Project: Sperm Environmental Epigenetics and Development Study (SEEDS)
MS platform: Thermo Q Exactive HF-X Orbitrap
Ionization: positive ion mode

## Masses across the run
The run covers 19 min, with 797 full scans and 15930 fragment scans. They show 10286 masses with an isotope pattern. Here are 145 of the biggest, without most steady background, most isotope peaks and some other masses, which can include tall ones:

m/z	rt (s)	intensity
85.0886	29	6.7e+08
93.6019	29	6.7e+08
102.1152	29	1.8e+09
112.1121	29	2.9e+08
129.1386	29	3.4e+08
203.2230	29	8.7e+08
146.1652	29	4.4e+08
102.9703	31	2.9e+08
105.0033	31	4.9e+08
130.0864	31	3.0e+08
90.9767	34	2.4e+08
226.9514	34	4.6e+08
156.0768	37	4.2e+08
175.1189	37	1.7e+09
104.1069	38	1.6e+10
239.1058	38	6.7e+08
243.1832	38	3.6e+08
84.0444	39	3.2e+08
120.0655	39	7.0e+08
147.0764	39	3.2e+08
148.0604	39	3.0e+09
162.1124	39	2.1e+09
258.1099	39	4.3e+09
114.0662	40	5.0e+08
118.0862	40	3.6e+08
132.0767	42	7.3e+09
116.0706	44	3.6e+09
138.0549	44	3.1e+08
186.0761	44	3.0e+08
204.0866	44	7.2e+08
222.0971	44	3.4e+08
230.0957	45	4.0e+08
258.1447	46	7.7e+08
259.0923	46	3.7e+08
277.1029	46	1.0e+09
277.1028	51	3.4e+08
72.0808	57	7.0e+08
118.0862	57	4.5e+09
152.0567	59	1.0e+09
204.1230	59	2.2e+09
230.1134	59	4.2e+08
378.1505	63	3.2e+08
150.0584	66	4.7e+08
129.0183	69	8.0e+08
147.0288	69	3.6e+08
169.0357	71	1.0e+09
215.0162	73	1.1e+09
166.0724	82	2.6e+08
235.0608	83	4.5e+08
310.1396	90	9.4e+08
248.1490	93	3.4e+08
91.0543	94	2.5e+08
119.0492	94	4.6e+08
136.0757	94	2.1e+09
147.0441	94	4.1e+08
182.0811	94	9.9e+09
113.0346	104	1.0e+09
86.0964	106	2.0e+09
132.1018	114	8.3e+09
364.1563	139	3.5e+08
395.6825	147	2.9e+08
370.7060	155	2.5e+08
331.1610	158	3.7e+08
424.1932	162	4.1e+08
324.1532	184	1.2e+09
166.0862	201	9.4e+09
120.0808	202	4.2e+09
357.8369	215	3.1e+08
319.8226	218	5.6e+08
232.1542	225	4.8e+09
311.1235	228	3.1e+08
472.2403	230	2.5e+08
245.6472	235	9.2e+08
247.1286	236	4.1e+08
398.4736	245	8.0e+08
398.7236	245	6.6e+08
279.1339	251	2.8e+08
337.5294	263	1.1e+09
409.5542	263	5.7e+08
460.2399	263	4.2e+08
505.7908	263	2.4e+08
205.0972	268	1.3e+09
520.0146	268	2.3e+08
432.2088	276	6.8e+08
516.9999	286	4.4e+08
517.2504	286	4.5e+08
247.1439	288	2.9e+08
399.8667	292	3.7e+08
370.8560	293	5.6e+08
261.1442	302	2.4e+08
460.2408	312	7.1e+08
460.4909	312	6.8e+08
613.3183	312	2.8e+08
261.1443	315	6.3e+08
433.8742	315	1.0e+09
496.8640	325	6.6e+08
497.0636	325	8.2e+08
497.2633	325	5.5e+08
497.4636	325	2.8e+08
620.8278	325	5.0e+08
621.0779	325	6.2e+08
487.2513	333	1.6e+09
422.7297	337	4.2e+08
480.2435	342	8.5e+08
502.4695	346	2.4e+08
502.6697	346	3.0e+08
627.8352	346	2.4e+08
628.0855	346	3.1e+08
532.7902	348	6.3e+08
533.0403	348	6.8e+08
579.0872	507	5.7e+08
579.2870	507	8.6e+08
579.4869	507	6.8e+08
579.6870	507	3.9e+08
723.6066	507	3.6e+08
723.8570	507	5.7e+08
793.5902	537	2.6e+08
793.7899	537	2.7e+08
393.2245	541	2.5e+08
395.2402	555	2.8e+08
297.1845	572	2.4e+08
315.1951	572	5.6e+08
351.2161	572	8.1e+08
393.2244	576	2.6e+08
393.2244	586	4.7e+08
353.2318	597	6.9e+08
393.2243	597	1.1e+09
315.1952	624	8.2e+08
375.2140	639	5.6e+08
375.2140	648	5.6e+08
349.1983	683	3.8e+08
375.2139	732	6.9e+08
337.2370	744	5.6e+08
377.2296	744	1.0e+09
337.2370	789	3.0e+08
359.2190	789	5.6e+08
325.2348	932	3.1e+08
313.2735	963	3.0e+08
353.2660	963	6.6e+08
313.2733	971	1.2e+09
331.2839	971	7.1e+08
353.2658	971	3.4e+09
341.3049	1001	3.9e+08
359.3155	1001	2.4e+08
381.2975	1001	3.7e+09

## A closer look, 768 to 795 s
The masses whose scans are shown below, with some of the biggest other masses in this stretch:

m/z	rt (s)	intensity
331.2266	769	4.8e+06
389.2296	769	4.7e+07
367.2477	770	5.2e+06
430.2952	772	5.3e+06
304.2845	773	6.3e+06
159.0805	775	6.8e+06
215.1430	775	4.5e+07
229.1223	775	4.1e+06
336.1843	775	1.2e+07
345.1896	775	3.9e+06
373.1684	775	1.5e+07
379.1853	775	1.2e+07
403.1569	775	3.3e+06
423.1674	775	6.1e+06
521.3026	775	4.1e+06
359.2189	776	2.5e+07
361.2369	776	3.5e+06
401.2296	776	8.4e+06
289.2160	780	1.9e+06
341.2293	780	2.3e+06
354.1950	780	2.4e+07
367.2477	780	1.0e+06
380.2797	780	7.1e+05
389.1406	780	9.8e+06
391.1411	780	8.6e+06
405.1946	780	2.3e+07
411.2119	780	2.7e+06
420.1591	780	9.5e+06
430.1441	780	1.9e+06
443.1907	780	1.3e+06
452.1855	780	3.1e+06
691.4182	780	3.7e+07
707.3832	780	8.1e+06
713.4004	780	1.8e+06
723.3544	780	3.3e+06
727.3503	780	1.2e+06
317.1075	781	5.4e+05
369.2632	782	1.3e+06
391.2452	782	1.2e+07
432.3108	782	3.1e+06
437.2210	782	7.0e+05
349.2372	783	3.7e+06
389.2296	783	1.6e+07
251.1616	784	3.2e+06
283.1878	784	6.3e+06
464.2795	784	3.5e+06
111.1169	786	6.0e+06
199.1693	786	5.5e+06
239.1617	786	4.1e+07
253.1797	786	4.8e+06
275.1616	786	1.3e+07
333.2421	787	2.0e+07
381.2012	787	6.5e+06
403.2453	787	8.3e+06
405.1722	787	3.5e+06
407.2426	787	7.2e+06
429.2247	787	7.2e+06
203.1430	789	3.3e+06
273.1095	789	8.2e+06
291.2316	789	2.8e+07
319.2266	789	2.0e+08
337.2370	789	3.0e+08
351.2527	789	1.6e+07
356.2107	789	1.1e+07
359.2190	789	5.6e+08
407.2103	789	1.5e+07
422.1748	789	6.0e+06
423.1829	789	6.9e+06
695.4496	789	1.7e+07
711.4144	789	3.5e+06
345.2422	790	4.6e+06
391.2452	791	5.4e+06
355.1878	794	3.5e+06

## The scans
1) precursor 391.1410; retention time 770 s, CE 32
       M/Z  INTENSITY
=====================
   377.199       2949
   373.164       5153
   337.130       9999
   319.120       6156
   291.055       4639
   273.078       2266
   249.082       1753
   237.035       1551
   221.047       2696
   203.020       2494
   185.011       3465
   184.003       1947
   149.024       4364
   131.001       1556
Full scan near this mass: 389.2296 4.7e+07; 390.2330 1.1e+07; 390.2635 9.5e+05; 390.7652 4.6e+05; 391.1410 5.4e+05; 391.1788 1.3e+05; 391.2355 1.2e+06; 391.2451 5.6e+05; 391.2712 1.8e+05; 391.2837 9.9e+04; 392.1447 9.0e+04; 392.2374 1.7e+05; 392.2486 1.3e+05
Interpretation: Unassigned. The spectrum may be mixed.

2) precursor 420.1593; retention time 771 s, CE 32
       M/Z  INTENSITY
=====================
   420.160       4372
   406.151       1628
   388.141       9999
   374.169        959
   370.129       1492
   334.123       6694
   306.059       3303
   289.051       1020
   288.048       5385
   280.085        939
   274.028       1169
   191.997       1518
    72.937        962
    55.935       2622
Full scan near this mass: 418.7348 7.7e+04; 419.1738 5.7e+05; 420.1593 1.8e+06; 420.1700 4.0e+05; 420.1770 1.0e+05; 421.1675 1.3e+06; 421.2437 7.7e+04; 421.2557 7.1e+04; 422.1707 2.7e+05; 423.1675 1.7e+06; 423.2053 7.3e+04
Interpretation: Reads as iron adduct ion (FeC18H35NO4Cl+). Confidence 0.83.

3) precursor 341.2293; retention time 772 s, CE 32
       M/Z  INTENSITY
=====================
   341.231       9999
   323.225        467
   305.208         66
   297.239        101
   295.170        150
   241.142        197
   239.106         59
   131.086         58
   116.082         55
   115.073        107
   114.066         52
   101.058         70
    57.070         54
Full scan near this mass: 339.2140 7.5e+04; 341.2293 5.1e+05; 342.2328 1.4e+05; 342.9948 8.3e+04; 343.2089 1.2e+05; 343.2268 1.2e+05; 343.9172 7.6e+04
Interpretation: Precursor loses 2 H2O to 305.208, CO2 to 297.239. Fragments with one fitting formula: 131.086 C10H11+, 116.082 C4H10N3O+, 114.066 C4H8N3O+, 57.070 C4H9+.

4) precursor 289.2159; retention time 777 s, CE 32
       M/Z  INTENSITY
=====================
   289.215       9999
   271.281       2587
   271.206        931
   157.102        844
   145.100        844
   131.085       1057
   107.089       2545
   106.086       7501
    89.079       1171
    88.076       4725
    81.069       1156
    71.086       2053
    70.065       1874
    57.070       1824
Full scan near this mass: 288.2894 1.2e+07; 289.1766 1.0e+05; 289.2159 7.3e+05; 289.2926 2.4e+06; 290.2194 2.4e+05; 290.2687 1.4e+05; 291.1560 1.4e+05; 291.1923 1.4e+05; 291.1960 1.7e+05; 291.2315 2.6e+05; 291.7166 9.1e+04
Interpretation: Fragments with one fitting formula: 88.076 C4H10NO+, 81.069 C6H9+, 71.086 C5H11+, 70.065 C4H8N+, 57.070 C4H9+. Commonly read as 70.065 (proline immonium), though other structures fit. The spectrum may be mixed.

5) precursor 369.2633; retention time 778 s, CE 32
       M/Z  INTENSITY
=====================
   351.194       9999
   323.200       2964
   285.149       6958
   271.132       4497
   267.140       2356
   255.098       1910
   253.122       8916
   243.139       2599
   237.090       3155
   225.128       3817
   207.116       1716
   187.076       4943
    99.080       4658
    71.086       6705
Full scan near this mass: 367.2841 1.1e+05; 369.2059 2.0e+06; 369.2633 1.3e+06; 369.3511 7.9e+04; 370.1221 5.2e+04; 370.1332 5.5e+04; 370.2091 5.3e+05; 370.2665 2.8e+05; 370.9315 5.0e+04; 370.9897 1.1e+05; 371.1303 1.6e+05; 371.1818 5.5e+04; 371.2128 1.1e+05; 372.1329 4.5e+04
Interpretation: Ion formula probably C21H37O5+. A better scan would help confirm this. Much of the strong signal is not assigned to this ion. The spectrum may be mixed.

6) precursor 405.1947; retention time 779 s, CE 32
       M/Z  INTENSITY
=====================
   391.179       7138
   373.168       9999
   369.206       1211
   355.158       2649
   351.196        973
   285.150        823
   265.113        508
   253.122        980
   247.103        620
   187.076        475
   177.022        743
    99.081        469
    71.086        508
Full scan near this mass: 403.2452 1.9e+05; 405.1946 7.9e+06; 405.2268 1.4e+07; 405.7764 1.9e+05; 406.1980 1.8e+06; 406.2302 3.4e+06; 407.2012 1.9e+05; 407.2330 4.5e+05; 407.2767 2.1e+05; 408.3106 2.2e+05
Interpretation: Precursor loses CH4O to 373.168. Fragments with one fitting formula: 71.086 C5H11+. The spectrum may be mixed.

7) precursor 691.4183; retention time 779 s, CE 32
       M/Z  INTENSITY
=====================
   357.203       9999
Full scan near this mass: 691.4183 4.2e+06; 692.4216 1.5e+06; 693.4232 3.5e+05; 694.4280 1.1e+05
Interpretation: Ion formula probably C40H60NaO8+. Confidence 0.85.

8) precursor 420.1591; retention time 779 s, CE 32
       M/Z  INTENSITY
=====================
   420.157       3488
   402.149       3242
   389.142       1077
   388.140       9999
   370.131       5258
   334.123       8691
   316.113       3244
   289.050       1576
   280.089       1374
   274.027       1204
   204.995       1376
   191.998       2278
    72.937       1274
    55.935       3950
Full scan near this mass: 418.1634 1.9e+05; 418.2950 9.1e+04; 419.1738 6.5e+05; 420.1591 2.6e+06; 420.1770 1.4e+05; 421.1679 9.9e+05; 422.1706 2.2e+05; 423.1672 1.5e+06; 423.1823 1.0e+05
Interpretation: Reads as iron adduct ion (FeC18H35NO4Cl+). Confidence 0.83.

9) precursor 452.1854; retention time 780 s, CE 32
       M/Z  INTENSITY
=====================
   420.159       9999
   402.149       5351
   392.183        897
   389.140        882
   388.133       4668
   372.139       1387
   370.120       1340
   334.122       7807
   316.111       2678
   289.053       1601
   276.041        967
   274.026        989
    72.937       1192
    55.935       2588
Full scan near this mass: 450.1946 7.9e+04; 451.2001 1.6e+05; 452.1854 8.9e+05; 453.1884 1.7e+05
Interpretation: Reads as iron adduct ion (FeC17H37N4O4Cl+). Confidence 0.75.

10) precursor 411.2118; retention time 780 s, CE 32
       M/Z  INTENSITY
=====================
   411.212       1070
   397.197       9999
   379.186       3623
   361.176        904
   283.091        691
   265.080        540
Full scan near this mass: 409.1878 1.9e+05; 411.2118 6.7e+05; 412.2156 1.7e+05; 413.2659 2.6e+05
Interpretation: Precursor loses CH4O to 379.186.

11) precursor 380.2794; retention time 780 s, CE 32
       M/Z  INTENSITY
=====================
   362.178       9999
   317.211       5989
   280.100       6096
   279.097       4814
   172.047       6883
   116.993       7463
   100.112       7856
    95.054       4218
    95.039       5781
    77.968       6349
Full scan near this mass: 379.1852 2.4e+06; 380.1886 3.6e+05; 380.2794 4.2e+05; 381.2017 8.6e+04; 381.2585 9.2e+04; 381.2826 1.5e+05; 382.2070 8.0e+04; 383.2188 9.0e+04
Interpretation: Ion formula probably C22H38NO4+. A better scan would help confirm this.

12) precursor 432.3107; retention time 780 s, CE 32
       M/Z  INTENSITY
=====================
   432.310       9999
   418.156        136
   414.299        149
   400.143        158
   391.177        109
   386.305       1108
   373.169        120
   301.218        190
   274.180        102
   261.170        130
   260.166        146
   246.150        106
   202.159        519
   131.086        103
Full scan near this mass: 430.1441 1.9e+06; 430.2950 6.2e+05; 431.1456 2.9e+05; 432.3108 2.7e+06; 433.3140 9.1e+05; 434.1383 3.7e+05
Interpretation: C26H42NO4+; most likely C26H41NO4 as [M+H]+. No structure assigned. Confidence 0.83.

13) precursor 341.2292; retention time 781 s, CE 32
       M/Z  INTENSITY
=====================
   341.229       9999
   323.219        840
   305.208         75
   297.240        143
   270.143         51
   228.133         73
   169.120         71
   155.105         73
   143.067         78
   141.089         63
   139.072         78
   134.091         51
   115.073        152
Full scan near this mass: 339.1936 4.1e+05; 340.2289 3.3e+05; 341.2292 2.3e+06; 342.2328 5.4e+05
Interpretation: Formula candidates: C17H34NaO5+ 0.12. Precursor loses H2O to 323.219, CO2 to 297.240.

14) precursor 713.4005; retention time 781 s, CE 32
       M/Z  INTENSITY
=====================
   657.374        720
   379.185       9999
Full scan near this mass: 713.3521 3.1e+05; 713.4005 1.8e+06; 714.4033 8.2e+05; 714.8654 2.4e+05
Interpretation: Unknown.

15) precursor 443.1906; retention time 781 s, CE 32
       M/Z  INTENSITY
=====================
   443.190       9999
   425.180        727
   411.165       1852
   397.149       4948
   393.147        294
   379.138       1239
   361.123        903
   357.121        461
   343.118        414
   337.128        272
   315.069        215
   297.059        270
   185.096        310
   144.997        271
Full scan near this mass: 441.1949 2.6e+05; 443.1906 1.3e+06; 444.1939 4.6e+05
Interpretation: Precursor loses H2O to 425.180, CH4O to 411.165, C2H6O to 397.149.

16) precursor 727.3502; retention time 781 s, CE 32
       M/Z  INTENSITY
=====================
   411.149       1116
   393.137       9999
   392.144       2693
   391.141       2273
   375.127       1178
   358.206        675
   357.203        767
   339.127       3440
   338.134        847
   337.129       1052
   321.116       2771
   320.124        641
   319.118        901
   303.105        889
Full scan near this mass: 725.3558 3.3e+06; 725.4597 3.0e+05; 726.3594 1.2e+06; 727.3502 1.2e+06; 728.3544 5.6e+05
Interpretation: Unassigned.

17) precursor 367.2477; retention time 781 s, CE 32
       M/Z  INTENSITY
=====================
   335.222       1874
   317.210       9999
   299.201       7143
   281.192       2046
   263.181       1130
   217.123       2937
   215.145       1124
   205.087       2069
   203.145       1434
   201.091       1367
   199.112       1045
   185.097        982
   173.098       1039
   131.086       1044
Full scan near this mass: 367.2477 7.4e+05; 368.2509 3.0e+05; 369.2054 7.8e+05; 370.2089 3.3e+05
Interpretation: C21H35O5+; most likely C21H34O5 as [M+H]+. No structure assigned. Confidence 0.73.
Possible structures for C21H34O5 [M+H]+ (probability):
Prostaglandin E2 methyl ester, CCCCCC(O)C=CC1C(O)CC(=O)C1CC=CCCCC(=O)OC: 0.09
CCCCC(O)CC=CC1C(O)CC(=O)C1CC=CCCCC(=O)OC: 0.04
none of these: 0.87

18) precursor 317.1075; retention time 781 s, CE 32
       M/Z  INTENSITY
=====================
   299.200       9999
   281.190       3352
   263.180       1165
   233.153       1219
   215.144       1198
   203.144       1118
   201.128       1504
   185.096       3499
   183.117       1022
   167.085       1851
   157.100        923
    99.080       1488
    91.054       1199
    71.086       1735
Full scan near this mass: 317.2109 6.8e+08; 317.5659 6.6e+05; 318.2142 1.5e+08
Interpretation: Fragments with one fitting formula: 99.080 C6H11O+, 91.054 C7H7+, 71.086 C5H11+. The spectrum may be mixed.

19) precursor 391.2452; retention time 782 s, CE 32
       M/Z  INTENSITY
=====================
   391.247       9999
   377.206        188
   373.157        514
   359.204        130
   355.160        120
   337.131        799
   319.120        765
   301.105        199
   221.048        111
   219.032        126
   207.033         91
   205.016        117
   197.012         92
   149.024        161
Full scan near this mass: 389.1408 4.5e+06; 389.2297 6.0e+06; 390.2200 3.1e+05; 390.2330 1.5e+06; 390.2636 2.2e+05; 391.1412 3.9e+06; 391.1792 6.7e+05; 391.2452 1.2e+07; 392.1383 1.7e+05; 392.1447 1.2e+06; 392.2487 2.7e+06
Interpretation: Composition C21H36NaO5+; not identified further. A better scan would help confirm this.

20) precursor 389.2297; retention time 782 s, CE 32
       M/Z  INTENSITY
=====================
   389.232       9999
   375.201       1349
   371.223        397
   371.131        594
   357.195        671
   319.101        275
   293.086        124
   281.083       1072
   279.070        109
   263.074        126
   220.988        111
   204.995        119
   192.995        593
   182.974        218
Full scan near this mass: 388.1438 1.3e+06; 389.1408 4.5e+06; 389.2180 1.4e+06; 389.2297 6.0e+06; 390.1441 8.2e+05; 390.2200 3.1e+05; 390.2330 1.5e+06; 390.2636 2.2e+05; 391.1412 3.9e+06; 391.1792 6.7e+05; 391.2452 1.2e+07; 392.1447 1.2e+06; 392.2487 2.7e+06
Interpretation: Composition C21H34NaO5+; not identified further. A better scan would help confirm this.

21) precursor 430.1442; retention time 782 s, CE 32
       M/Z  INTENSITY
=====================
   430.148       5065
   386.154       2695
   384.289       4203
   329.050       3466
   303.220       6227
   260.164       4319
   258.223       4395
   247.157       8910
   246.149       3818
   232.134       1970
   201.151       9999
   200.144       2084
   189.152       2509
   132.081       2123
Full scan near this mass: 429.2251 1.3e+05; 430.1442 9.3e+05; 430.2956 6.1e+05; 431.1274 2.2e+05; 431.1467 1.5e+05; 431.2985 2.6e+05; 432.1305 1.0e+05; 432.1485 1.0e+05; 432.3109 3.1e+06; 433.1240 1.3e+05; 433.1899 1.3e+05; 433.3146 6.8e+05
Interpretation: Precursor loses CO2 to 386.154. Fragments with one fitting formula: 132.081 C9H10N+.

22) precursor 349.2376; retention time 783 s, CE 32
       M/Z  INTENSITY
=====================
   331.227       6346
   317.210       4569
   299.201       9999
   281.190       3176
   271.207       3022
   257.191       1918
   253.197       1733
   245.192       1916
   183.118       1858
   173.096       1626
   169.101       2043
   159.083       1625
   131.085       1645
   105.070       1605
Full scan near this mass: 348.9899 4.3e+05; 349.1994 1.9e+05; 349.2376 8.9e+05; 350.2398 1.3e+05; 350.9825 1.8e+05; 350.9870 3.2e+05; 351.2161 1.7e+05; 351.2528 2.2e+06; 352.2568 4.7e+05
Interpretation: [M+H-H2O]+ of C21H34O5; a weak lead is Prostaglandin E2 methyl ester, CCCCCC(O)C=CC1C(O)CC(=O)C1CC=CCCCC(=O)OC or something close to it. Confidence 0.67.
Possible structures for C21H34O5 [M+H-H2O]+ (probability):
Prostaglandin E2 methyl ester, CCCCCC(O)C=CC1C(O)CC(=O)C1CC=CCCCC(=O)OC: 0.35
CCCCCC(O)C=CC1C(O)CC2OC(=CCCCC(=O)OC)CC21: 0.04
none of these: 0.61

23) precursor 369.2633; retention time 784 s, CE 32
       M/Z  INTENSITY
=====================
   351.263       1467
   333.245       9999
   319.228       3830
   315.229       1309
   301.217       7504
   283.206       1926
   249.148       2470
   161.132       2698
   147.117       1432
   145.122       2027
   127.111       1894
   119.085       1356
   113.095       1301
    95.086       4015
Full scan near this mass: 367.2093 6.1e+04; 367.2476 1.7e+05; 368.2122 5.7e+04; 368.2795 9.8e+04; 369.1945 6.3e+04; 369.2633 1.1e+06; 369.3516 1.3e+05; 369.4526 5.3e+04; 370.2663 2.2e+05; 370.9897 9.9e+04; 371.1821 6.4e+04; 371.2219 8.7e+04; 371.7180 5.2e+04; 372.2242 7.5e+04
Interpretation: Ion formula probably C21H37O5+. Confidence 0.83.

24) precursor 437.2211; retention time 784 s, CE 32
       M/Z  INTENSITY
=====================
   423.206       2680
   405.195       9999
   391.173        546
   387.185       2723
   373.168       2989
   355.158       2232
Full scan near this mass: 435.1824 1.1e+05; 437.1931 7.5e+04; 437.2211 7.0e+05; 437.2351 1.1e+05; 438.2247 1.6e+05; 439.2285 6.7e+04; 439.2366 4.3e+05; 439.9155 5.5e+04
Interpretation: Formula candidates: C21H33N4O4S+ 0.12. Precursor loses CH4O to 405.195.

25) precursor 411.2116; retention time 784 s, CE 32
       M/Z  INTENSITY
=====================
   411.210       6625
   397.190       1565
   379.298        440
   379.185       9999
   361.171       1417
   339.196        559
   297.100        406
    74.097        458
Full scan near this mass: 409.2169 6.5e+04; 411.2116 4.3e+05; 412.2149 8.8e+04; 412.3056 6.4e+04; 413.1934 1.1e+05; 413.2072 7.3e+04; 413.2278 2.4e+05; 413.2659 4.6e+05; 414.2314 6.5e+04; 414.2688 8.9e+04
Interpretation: Elutes with scan 17, and together they fit one molecule, C21H34O5, as [M+H]+ there and [M+2Na-H]+ here. Without that clue: Precursor loses CH4O to 379.185.

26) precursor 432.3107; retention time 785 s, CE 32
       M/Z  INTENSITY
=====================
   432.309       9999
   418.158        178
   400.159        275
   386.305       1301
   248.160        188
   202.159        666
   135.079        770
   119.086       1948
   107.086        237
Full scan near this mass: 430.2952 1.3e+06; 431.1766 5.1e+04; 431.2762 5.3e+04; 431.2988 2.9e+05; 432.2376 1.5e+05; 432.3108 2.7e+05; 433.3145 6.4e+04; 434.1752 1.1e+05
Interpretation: C26H42NO4+; most likely C26H41NO4 as [M+H]+. No structure assigned. Confidence 0.73.

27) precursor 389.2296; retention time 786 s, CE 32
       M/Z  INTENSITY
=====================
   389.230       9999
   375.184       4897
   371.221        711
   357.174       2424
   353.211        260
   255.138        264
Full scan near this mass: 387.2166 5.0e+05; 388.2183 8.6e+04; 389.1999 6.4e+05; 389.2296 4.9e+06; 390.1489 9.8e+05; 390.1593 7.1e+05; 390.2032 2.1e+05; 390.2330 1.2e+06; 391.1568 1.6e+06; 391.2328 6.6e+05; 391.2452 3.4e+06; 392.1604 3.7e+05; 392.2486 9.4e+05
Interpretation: Composition C21H34NaO5+; not identified further. A better scan would help confirm this.

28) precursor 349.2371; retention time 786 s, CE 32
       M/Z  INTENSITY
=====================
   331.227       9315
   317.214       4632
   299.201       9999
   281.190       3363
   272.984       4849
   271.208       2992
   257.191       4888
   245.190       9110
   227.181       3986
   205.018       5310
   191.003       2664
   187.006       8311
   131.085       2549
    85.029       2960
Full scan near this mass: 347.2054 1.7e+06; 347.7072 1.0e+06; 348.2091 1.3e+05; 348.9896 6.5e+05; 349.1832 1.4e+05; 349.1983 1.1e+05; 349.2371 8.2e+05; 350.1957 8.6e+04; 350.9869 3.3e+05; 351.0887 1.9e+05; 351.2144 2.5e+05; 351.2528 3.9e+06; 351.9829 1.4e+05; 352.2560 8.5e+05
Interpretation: Composition C21H33O4+; not identified further. A better scan would help confirm this. Confidence 0.94. The spectrum may be mixed.

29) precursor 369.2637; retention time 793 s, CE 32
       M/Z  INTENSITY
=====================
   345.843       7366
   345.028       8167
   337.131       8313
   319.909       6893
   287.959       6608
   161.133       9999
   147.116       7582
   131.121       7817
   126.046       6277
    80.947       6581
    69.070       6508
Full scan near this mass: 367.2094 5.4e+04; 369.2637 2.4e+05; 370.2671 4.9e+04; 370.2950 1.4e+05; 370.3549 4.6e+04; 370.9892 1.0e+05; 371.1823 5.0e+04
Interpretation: Tentatively Beta-Cortol, CC12CCC(O)CC1CCC1C2C(O)CC2(C)C1CCC2(O)C(O)CO (C21H36O5, [M+H]+).

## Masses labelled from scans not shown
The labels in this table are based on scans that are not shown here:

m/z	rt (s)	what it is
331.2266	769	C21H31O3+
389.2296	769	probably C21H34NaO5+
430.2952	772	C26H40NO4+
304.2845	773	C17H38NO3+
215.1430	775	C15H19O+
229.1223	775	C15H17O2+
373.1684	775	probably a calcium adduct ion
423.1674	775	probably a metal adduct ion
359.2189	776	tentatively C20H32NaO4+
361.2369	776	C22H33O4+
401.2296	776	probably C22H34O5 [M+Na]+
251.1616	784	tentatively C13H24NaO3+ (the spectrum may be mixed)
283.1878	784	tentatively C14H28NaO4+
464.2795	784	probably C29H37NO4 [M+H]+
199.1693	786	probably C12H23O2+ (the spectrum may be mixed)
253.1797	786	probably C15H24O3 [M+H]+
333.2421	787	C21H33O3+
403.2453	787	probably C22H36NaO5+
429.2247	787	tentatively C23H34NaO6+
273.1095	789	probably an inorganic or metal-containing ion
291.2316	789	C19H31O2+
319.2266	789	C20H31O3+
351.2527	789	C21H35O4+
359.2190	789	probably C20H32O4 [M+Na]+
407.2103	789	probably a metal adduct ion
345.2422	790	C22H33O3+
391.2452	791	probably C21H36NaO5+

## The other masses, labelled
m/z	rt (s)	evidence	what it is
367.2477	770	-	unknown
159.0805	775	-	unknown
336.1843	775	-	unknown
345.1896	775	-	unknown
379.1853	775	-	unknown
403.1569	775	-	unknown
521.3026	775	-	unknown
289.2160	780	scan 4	unknown
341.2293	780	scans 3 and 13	unknown
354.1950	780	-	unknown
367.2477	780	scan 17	probably C21H34O5 [M+H]+
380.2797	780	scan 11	tentatively C22H38NO4+
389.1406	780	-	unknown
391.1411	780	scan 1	unknown
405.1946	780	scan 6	unknown
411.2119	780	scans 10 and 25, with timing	probably [M+2Na-H]+ of the molecule that gives 367.2477 (C21H34O5)
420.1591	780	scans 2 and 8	probably an iron adduct ion
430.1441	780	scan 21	unknown
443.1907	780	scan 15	unknown
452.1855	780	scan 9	probably an iron adduct ion
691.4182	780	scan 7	tentatively C40H60NaO8+
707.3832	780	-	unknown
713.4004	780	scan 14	unknown
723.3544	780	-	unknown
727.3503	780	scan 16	unknown
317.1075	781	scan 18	unknown
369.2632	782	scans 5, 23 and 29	tentatively Beta-Cortol, C21H36O5 [M+H]+
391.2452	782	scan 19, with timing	probably [M+Na]+ of the molecule that gives 369.2632 (tentatively Beta-Cortol)
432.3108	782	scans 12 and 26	probably C26H41NO4 [M+H]+
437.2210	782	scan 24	unknown
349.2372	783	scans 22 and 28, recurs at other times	tentatively Prostaglandin E2 methyl ester or an isomer, C21H34O5 [M+H-H2O]+ (perhaps background, or a peak's tail)
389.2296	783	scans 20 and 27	probably C21H34NaO5+
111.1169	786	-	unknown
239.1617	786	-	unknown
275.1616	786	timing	probably [M+Na]+ of the molecule that gives 253.1797 (C15H24O3)
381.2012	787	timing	probably [M+2Na-H]+ of the molecule that gives 359.2190 (C20H32O4)
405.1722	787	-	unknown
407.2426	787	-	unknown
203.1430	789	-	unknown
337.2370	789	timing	probably [M+H]+ of the molecule that gives 359.2190 (C20H32O4)
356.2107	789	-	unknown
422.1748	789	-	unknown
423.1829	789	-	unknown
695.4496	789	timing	probably [2M+Na]+ of the molecule that gives 359.2190 (C20H32O4)
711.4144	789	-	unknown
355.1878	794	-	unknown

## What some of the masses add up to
- At 780 s, 2 masses probably come from one molecule, C21H34O5: 367.2477 [M+H]+ and 411.2119 [M+2Na-H]+.
- At 782 s, 2 masses probably come from one molecule, tentatively Beta-Cortol (C21H36O5): 369.2632 [M+H]+ and 391.2452 [M+Na]+.
- At 786 s, 2 masses probably come from one molecule, C15H24O3: 253.1797 [M+H]+ and 275.1616 [M+Na]+.
- At 789 s, 4 masses probably come from one molecule, C20H32O4: 359.2190 [M+Na]+, 337.2370 [M+H]+, 381.2012 [M+2Na-H]+ and 695.4496 [2M+Na]+.